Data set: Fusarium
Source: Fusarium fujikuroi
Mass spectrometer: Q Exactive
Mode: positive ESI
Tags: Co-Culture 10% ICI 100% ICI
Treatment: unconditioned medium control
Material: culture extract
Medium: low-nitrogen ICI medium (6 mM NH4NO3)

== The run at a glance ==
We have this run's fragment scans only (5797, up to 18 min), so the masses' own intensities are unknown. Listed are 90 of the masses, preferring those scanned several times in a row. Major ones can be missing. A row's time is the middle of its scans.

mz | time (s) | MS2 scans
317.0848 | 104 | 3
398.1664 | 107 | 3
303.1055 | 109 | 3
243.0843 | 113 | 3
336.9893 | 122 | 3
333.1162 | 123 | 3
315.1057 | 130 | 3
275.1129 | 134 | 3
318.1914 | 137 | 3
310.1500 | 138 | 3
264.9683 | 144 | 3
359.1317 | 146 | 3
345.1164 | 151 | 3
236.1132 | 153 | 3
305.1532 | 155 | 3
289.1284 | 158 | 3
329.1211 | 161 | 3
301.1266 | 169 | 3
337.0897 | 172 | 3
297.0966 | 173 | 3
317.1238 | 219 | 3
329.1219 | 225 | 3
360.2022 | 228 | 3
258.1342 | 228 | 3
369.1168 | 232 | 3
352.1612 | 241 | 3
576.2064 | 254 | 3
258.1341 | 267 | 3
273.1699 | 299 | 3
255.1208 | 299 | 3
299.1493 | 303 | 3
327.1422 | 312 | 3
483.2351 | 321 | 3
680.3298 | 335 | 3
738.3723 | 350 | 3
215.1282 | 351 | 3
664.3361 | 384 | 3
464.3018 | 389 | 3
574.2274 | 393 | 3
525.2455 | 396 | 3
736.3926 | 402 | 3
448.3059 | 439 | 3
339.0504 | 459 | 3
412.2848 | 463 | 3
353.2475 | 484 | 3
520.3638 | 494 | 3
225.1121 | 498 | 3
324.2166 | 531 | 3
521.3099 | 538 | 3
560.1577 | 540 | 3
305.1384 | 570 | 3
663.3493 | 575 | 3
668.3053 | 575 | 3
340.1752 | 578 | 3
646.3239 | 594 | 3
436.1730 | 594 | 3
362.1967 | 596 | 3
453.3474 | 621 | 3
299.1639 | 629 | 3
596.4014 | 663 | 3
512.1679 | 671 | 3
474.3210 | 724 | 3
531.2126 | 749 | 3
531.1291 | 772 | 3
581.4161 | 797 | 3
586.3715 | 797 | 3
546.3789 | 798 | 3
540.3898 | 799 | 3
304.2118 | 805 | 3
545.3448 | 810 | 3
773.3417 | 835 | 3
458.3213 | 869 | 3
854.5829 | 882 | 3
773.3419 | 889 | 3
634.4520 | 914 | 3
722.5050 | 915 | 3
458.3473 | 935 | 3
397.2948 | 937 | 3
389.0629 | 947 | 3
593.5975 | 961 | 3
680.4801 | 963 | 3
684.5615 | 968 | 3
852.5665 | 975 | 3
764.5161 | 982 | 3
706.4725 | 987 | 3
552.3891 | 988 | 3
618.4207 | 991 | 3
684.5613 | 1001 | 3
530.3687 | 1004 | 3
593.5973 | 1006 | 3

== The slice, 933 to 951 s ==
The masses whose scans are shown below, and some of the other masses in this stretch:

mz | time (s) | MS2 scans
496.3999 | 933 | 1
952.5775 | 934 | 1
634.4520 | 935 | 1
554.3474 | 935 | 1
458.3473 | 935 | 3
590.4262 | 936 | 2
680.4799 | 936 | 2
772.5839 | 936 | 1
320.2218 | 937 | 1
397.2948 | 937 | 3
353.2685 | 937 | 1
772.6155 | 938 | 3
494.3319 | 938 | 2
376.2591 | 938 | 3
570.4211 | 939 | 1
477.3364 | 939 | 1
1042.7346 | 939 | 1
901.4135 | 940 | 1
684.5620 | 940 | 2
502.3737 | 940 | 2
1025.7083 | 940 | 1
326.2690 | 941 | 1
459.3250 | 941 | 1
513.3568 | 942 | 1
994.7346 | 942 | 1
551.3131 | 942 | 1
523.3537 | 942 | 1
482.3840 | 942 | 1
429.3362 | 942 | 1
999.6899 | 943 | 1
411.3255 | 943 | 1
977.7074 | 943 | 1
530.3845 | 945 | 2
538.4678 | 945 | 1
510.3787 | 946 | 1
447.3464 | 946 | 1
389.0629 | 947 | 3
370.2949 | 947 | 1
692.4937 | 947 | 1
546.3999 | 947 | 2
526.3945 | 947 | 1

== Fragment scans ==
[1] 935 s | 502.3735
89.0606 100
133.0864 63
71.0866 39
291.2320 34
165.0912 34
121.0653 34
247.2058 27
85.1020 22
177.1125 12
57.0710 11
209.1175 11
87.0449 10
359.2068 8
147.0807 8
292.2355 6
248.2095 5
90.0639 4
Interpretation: [M+NH4]+ of C27H48O7; a weak lead is CCCCCCCCCc1ccc(OCCOCCOCCOCCOCCOCCO)cc1 or something close to it. Estimated probability 0.52.
Peaks:
  57.0710: C4H9+
  71.0866: C5H11+
  85.1020: C6H13+
  87.0449: C4H7O2+
  121.0653: C8H9O+
  147.0807: C10H11O+
  165.0912: C10H13O2+
  209.1175: C12H17O3+
  247.2058: C17H27O+
  359.2068: C18H31O7+
Chance of each structure for C27H48O7 [M+NH4]+:
  CCCCCCCCCc1ccc(OCCOCCOCCOCCOCCOCCO)cc1: 0.40
  CCCCCCC(C)(C)c1ccc(OCCOCCOCCOCCOCCOCCO)cc1: 0.15
  CCCCCCCCCc1ccccc1OCCOCCOCCOCCOCCOCCO: 0.05
  other: 0.40

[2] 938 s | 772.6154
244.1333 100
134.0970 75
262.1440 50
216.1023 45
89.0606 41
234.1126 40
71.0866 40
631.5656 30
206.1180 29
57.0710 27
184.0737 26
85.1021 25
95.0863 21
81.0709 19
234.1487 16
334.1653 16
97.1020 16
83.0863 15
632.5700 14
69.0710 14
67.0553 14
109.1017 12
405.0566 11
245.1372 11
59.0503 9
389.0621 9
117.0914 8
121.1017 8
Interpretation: Best ion formula, uncertain: C40H86NO12+. The call may need more than this one scan. Estimated probability 0.56.
Peaks:
  57.0710: C4H9+
  59.0503: C3H7O+
  67.0553: C5H7+
  69.0710: C5H9+
  71.0866: C5H11+
  81.0709: C6H9+
  83.0863: C6H11+
  85.1021: C6H13+
  89.0606: C4H9O2+
  95.0863: C7H11+
  97.1020: C7H13+
  109.1017: C8H13+
  117.0914: C6H13O2+
  121.1017: C9H13+
  206.1180: C12H16NO2+
  216.1023: C13H14NO2+
  234.1126: C13H16NO3+
  234.1487: C14H20NO2+
  244.1333: C15H18NO2+
  262.1440: C15H20NO3+

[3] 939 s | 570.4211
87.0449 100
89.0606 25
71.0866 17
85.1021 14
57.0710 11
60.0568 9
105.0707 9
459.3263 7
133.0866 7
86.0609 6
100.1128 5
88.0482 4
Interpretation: [M+NH4]+ of C28H56O10; a weak lead is CCCCCCCCCCOCCOCCOCCOCCOCCOCCOCCOCCOC(C)=O or something close to it. Estimated probability 0.62. Class: Carboxylic acids and derivatives.
Peaks:
  57.0710: C4H9+
  71.0866: C5H11+
  85.1021: C6H13+
  87.0449: C4H7O2+
  89.0606: C4H9O2+
  105.0707: C8H9+
  133.0866: C6H13O3+

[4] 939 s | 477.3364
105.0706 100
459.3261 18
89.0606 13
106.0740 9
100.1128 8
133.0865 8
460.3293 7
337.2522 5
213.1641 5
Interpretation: Best ion formula, uncertain: C32H45O3+. Estimated probability 0.78.
Peaks:
  105.0706: C8H9+
  213.1641: C16H21+
  337.2522: C24H33O+
  459.3261: C32H43O2+ loss of H2O

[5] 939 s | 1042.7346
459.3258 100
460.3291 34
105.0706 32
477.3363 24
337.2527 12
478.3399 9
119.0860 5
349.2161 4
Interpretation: Ion C64H100NO10+, likely [2M+NH4]+ of C32H48O5; structure open. Estimated probability 0.92. Class: Steroids and steroid derivatives. This ion alone may not settle the call.
Peaks:
  105.0706: C8H9+
  119.0860: C9H11+
  337.2527: C24H33O+
  349.2161: C24H29O2+
  459.3258: C32H43O2+
  477.3363: C32H45O3+

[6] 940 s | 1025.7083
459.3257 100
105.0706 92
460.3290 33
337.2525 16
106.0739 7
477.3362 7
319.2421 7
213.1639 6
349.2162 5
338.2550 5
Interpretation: Appears at about the same time as scan 5, and together they fit one molecule, C32H48O5, as [2M+NH4]+ there and [2M+H]+ here. The ion is then C64H97O10+.
Peaks:
  105.0706: C8H9+
  213.1639: C16H21+
  319.2421: C24H31+
  337.2525: C24H33O+
  349.2162: C24H29O2+
  459.3257: C32H43O2+
  477.3362: C32H45O3+
Chance of each structure for C32H48O5 [2M+H]+:
  CC(CCC(=O)OCCc1ccccc1)C1CCC2C3C(O)CC4CC(O)CCC4(C)C3CC(O)C12C (in silico): 0.12
  Cc1ccc(COC(=O)CCC(C)C2CCC3C4C(O)CC5CC(O)CCC5(C)C4CC(O)C23C)cc1: 0.06
  other: 0.82

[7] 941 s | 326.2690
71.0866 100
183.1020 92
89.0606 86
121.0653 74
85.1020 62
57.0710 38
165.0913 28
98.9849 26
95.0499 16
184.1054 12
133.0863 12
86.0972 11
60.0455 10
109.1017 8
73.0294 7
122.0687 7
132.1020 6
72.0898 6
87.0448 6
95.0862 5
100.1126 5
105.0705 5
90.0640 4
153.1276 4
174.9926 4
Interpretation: Ion C19H36NO3+, likely [M+NH4]+ of C19H32O3; structure open. Estimated probability 0.93.
Peaks:
  57.0710: C4H9+
  71.0866: C5H11+
  73.0294: C3H5O2+
  85.1020: C6H13+
  87.0448: C4H7O2+
  95.0499: C6H7O+
  95.0862: C7H11+
  105.0705: C8H9+
  109.1017: C8H13+
  121.0653: C8H9O+
  153.1276: C10H17O+
  165.0913: C10H13O2+
  183.1020: C10H15O3+
Chance of each structure for C19H32O3 [M+NH4]+:
  2-[2-[4-(2-methyloctan-2-yl)phenoxy]ethoxy]ethanol, CCCCCCC(C)(C)c1ccc(OCCOCCO)cc1: 0.13
  2-[2-[4-(3,6-dimethylheptan-3-yl)phenoxy]ethoxy]ethanol, CCC(C)(CCC(C)C)c1ccc(OCCOCCO)cc1: 0.05
  2-[2-(4-nonan-2-ylphenoxy)ethoxy]ethanol, CCCCCCCC(C)c1ccc(OCCOCCO)cc1: 0.04
  other: 0.78

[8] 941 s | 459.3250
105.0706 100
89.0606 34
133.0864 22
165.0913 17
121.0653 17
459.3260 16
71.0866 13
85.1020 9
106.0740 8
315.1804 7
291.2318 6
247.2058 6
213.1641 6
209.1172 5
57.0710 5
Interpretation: Best ion formula, uncertain: C32H43O2+. This ion alone may not settle the call. Estimated probability 0.73.
Peaks:
  57.0710: C4H9+
  71.0866: C5H11+
  85.1020: C6H13+
  105.0706: C8H9+
  121.0653: C8H9O+
  165.0913: C10H13O2+
  213.1641: C16H21+
  247.2058: C17H27O+
  291.2318: C19H31O2+
  459.3260: C32H43O2+ precursor

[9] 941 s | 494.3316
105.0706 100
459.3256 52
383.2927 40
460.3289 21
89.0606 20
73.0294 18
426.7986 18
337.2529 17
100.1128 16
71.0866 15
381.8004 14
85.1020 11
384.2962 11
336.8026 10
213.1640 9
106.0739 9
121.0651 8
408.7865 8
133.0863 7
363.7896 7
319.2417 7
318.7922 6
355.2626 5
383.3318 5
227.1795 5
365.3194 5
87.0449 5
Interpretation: Small ions: 105.0706 C8H9+, 100.1128 C6H14N+, 89.0606 C4H9O2+, 85.1020 C6H13+, 73.0294 C3H5O2+, 71.0866 C5H11+. Commonly read as 89.0606 (polyethylene glycol unit), though other structures fit.

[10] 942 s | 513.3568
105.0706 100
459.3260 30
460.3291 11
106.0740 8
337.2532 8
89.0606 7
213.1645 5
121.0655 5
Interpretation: Elutes with scan 5, and together they fit one molecule, C32H48O5, as [2M+NH4]+ there and [M+H]+ here. So this ion is probably C32H49O5+.
Peaks:
  105.0706: C8H9+
  121.0655: C8H9O+
  213.1645: C16H21+
  337.2532: C24H33O+
  459.3260: C32H43O2+ loss of 3 H2O
Chance of each structure for C32H48O5 [M+H]+:
  CC(CCC(=O)OCCc1ccccc1)C1CCC2C3C(O)CC4CC(O)CCC4(C)C3CC(O)C12C (in silico): 0.07
  Cc1ccc(COC(=O)CCC(C)C2CCC3C4C(O)CC5CC(O)CCC5(C)C4CC(O)C23C)cc1: 0.04
  other: 0.89

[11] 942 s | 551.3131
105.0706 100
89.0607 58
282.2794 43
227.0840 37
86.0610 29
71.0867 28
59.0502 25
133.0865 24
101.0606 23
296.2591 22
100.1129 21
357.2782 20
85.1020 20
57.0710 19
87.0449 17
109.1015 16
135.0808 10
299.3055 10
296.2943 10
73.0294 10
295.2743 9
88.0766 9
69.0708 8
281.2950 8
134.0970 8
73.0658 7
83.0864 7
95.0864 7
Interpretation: Elutes with scan 5, and the two masses fit one molecule, C32H48O5, as [2M+NH4]+ there and [M+K]+ here. So this ion is probably C32H48KO5+.
Peaks:
  57.0710: C4H9+
  59.0502: C3H7O+
  69.0708: C5H9+
  71.0867: C5H11+
  73.0294: C3H5O2+
  73.0658: C4H9O+
  83.0864: C6H11+
  85.1020: C6H13+
  87.0449: C4H7O2+
  95.0864: C7H11+
  101.0606: C5H9O2+
  105.0706: C8H9+
  109.1015: C8H13+
  135.0808: C9H11O+
  227.0840: C13H16KO+
  357.2782: C24H37O2+

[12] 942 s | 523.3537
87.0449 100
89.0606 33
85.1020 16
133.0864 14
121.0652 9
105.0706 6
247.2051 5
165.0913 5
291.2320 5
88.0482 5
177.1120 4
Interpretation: Small ions: 105.0706 C8H9+, 89.0606 C4H9O2+, 87.0449 C4H7O2+, 85.1020 C6H13+. Commonly read as 89.0606 (polyethylene glycol unit), though other structures fit.

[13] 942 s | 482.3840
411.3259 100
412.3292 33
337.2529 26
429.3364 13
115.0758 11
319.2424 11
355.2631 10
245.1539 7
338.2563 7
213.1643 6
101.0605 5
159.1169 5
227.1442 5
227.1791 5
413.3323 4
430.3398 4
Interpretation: [M+NH4]+ of C28H48O5; a weak lead is CC(CCC(=O)OC(C)(C)C)C1CCC2C3C(O)CC4CC(O)CCC4(C)C3CC(O)C12C or something close to it. Estimated probability 0.51.
Peaks:
  101.0605: C5H9O2+
  115.0758: C6H11O2+
  159.1169: C12H15+
  213.1643: C16H21+
  227.1442: C16H19O+
  227.1791: C17H23+
  245.1539: C16H21O2+
  411.3259: C28H43O2+
  429.3364: C28H45O3+ loss of 2 H2O + NH3

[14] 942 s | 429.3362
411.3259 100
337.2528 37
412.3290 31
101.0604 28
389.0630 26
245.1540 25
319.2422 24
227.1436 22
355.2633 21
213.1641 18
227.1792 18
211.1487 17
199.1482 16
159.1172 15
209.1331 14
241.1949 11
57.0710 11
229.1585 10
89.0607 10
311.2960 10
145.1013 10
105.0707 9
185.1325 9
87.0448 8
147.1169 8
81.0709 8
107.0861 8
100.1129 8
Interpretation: Appears at about the same time as scan 13, and together they fit one molecule, C28H48O5, as [M+NH4]+ there and [M+H-2H2O]+ here. That would make the ion C28H45O3+.
Peaks:
  57.0710: C4H9+
  81.0709: C6H9+
  87.0448: C4H7O2+
  101.0604: C5H9O2+
  105.0707: C8H9+
  107.0861: C8H11+
  145.1013: C11H13+
  147.1169: C11H15+
  159.1172: C12H15+
  185.1325: C14H17+
  199.1482: C15H19+
  209.1331: C16H17+
  211.1487: C16H19+
  213.1641: C16H21+
  227.1436: C16H19O+
  227.1792: C17H23+
  229.1585: C16H21O+
  241.1949: C18H25+
  245.1540: C16H21O2+
  311.2960: C20H39O2+
  355.2633: C24H35O2+ loss of C4H10O
  411.3259: C28H43O2+ loss of H2O

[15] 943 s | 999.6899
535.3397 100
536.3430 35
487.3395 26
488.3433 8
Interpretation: Best ion formula, uncertain: C60H96NaO10+. Some main peaks are unassigned, so the spectrum may be mixed.

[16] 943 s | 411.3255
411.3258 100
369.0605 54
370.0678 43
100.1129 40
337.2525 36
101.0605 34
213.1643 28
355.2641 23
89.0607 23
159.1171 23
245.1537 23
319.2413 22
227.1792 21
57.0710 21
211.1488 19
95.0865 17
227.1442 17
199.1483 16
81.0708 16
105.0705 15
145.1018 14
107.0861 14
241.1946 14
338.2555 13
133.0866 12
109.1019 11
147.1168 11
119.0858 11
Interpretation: Ion formula C28H43O2+; adduct and structure open. This ion alone may not settle the call. Estimated probability 0.93.
Peaks:
  57.0710: C4H9+
  81.0708: C6H9+
  95.0865: C7H11+
  101.0605: C5H9O2+
  105.0705: C8H9+
  107.0861: C8H11+
  109.1019: C8H13+
  119.0858: C9H11+
  145.1018: C11H13+
  147.1168: C11H15+
  159.1171: C12H15+
  199.1483: C15H19+
  211.1488: C16H19+
  213.1643: C16H21+
  227.1442: C16H19O+
  227.1792: C17H23+
  241.1946: C18H25+
  245.1537: C16H21O2+
  337.2525: C24H33O+ loss of C4H10O
  355.2641: C24H35O2+ loss of C4H8
  411.3258: C28H43O2+ precursor

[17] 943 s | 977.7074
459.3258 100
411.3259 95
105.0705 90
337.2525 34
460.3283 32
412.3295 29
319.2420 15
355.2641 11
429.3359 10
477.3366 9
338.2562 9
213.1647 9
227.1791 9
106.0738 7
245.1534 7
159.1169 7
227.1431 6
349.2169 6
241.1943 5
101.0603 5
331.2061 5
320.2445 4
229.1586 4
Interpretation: Small ions: 159.1169 C12H15+, 105.0705 C8H9+, 101.0603 C5H9O2+.

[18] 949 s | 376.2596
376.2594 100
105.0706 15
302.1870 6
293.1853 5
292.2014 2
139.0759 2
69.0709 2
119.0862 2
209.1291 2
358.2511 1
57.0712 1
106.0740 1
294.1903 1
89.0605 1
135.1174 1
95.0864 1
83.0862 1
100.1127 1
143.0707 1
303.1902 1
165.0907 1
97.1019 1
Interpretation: Best ion formula, uncertain: C21H34N3O3+. Estimated probability 0.82.
Peaks:
  69.0709: C5H9+
  83.0862: C6H11+
  95.0864: C7H11+
  97.1019: C7H13+
  100.1127: C6H14N+
  105.0706: C8H9+
  119.0862: C9H11+
  135.1174: C10H15+
  139.0759: C8H11O2+
  143.0707: C7H11O3+
  165.0907: C10H13O2+
  209.1291: C11H17N2O2+
  292.2014: C16H26N3O2+ loss of C5H8O
  293.1853: C16H25N2O3+ loss of C5H9N
  302.1870: C17H24N3O2+ loss of C4H10O
  358.2511: C21H32N3O2+ loss of H2O
  376.2594: C21H34N3O3+ precursor

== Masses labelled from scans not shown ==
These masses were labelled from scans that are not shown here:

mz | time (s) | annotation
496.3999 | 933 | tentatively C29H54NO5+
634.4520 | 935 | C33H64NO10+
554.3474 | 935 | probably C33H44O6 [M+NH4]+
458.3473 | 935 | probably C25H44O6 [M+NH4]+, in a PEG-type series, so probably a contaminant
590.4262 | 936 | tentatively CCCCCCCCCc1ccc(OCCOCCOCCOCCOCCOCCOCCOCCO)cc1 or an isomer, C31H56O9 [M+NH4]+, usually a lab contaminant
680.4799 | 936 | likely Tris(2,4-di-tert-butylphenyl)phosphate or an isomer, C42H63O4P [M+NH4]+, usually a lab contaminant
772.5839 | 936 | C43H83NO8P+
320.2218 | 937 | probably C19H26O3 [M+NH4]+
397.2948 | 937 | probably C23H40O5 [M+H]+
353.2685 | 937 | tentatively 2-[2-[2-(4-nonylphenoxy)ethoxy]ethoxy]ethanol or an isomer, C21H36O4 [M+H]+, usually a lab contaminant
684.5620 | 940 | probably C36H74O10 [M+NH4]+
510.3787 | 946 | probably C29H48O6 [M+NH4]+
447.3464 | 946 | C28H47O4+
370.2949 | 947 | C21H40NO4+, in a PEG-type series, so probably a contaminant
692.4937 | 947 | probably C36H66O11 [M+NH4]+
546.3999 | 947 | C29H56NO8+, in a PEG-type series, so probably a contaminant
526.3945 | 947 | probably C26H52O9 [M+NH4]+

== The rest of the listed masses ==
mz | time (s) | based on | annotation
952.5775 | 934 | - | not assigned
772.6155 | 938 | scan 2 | tentatively C40H86NO12+
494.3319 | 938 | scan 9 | not assigned
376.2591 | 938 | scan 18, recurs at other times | tentatively C21H34N3O3+ (perhaps background, or a peak's tail)
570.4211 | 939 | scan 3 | tentatively CCCCCCCCCCOCCOCCOCCOCCOCCOCCOCCOCCOC(C)=O or an isomer, C28H56O10 [M+NH4]+, usually a lab contaminant
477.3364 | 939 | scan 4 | tentatively C32H45O3+
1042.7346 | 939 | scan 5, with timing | probably [2M+NH4]+ of the molecule that gives 513.3568 (C32H48O5)
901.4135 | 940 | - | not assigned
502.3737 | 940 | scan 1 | tentatively CCCCCCCCCc1ccc(OCCOCCOCCOCCOCCOCCO)cc1 or an isomer, C27H48O7 [M+NH4]+, usually a lab contaminant
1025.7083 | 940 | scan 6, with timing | probably [2M+H]+ of the molecule that gives 513.3568 (C32H48O5)
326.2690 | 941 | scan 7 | probably C19H32O3 [M+NH4]+, in a PEG-type series, so probably a contaminant
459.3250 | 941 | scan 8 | tentatively C32H43O2+
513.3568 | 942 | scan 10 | probably C32H48O5 [M+H]+
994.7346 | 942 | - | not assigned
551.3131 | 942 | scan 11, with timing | probably [M+K]+ of the molecule that gives 513.3568 (C32H48O5)
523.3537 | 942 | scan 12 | not assigned
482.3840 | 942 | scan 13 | tentatively CC(CCC(=O)OC(C)(C)C)C1CCC2C3C(O)CC4CC(O)CCC4(C)C3CC(O)C12C or an isomer, C28H48O5 [M+NH4]+
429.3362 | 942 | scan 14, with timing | probably [M+H-2H2O]+ of the molecule that gives 482.3840 (C28H48O5)
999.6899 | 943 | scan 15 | tentatively C60H96NaO10+ (the spectrum may be mixed)
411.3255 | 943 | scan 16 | probably C28H43O2+
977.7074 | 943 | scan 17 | not assigned
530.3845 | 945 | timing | probably [M+NH4]+ of the molecule that gives 513.3568 (C32H48O5)
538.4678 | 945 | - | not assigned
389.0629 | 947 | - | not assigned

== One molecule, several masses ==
- At 942 s, 5 masses probably come from one molecule, C32H48O5: 513.3568 [M+H]+, 530.3845 [M+NH4]+, 551.3131 [M+K]+, 1025.7083 [2M+H]+ and 1042.7346 [2M+NH4]+.
- At 942 s, 2 masses probably come from one molecule, tentatively CC(CCC(=O)OC(C)(C)C)C1CCC2C3C(O)CC4CC(O)CCC4(C)C3CC(O)C12C or an isomer (C28H48O5): 482.3840 [M+NH4]+ and 429.3362 [M+H-2H2O]+.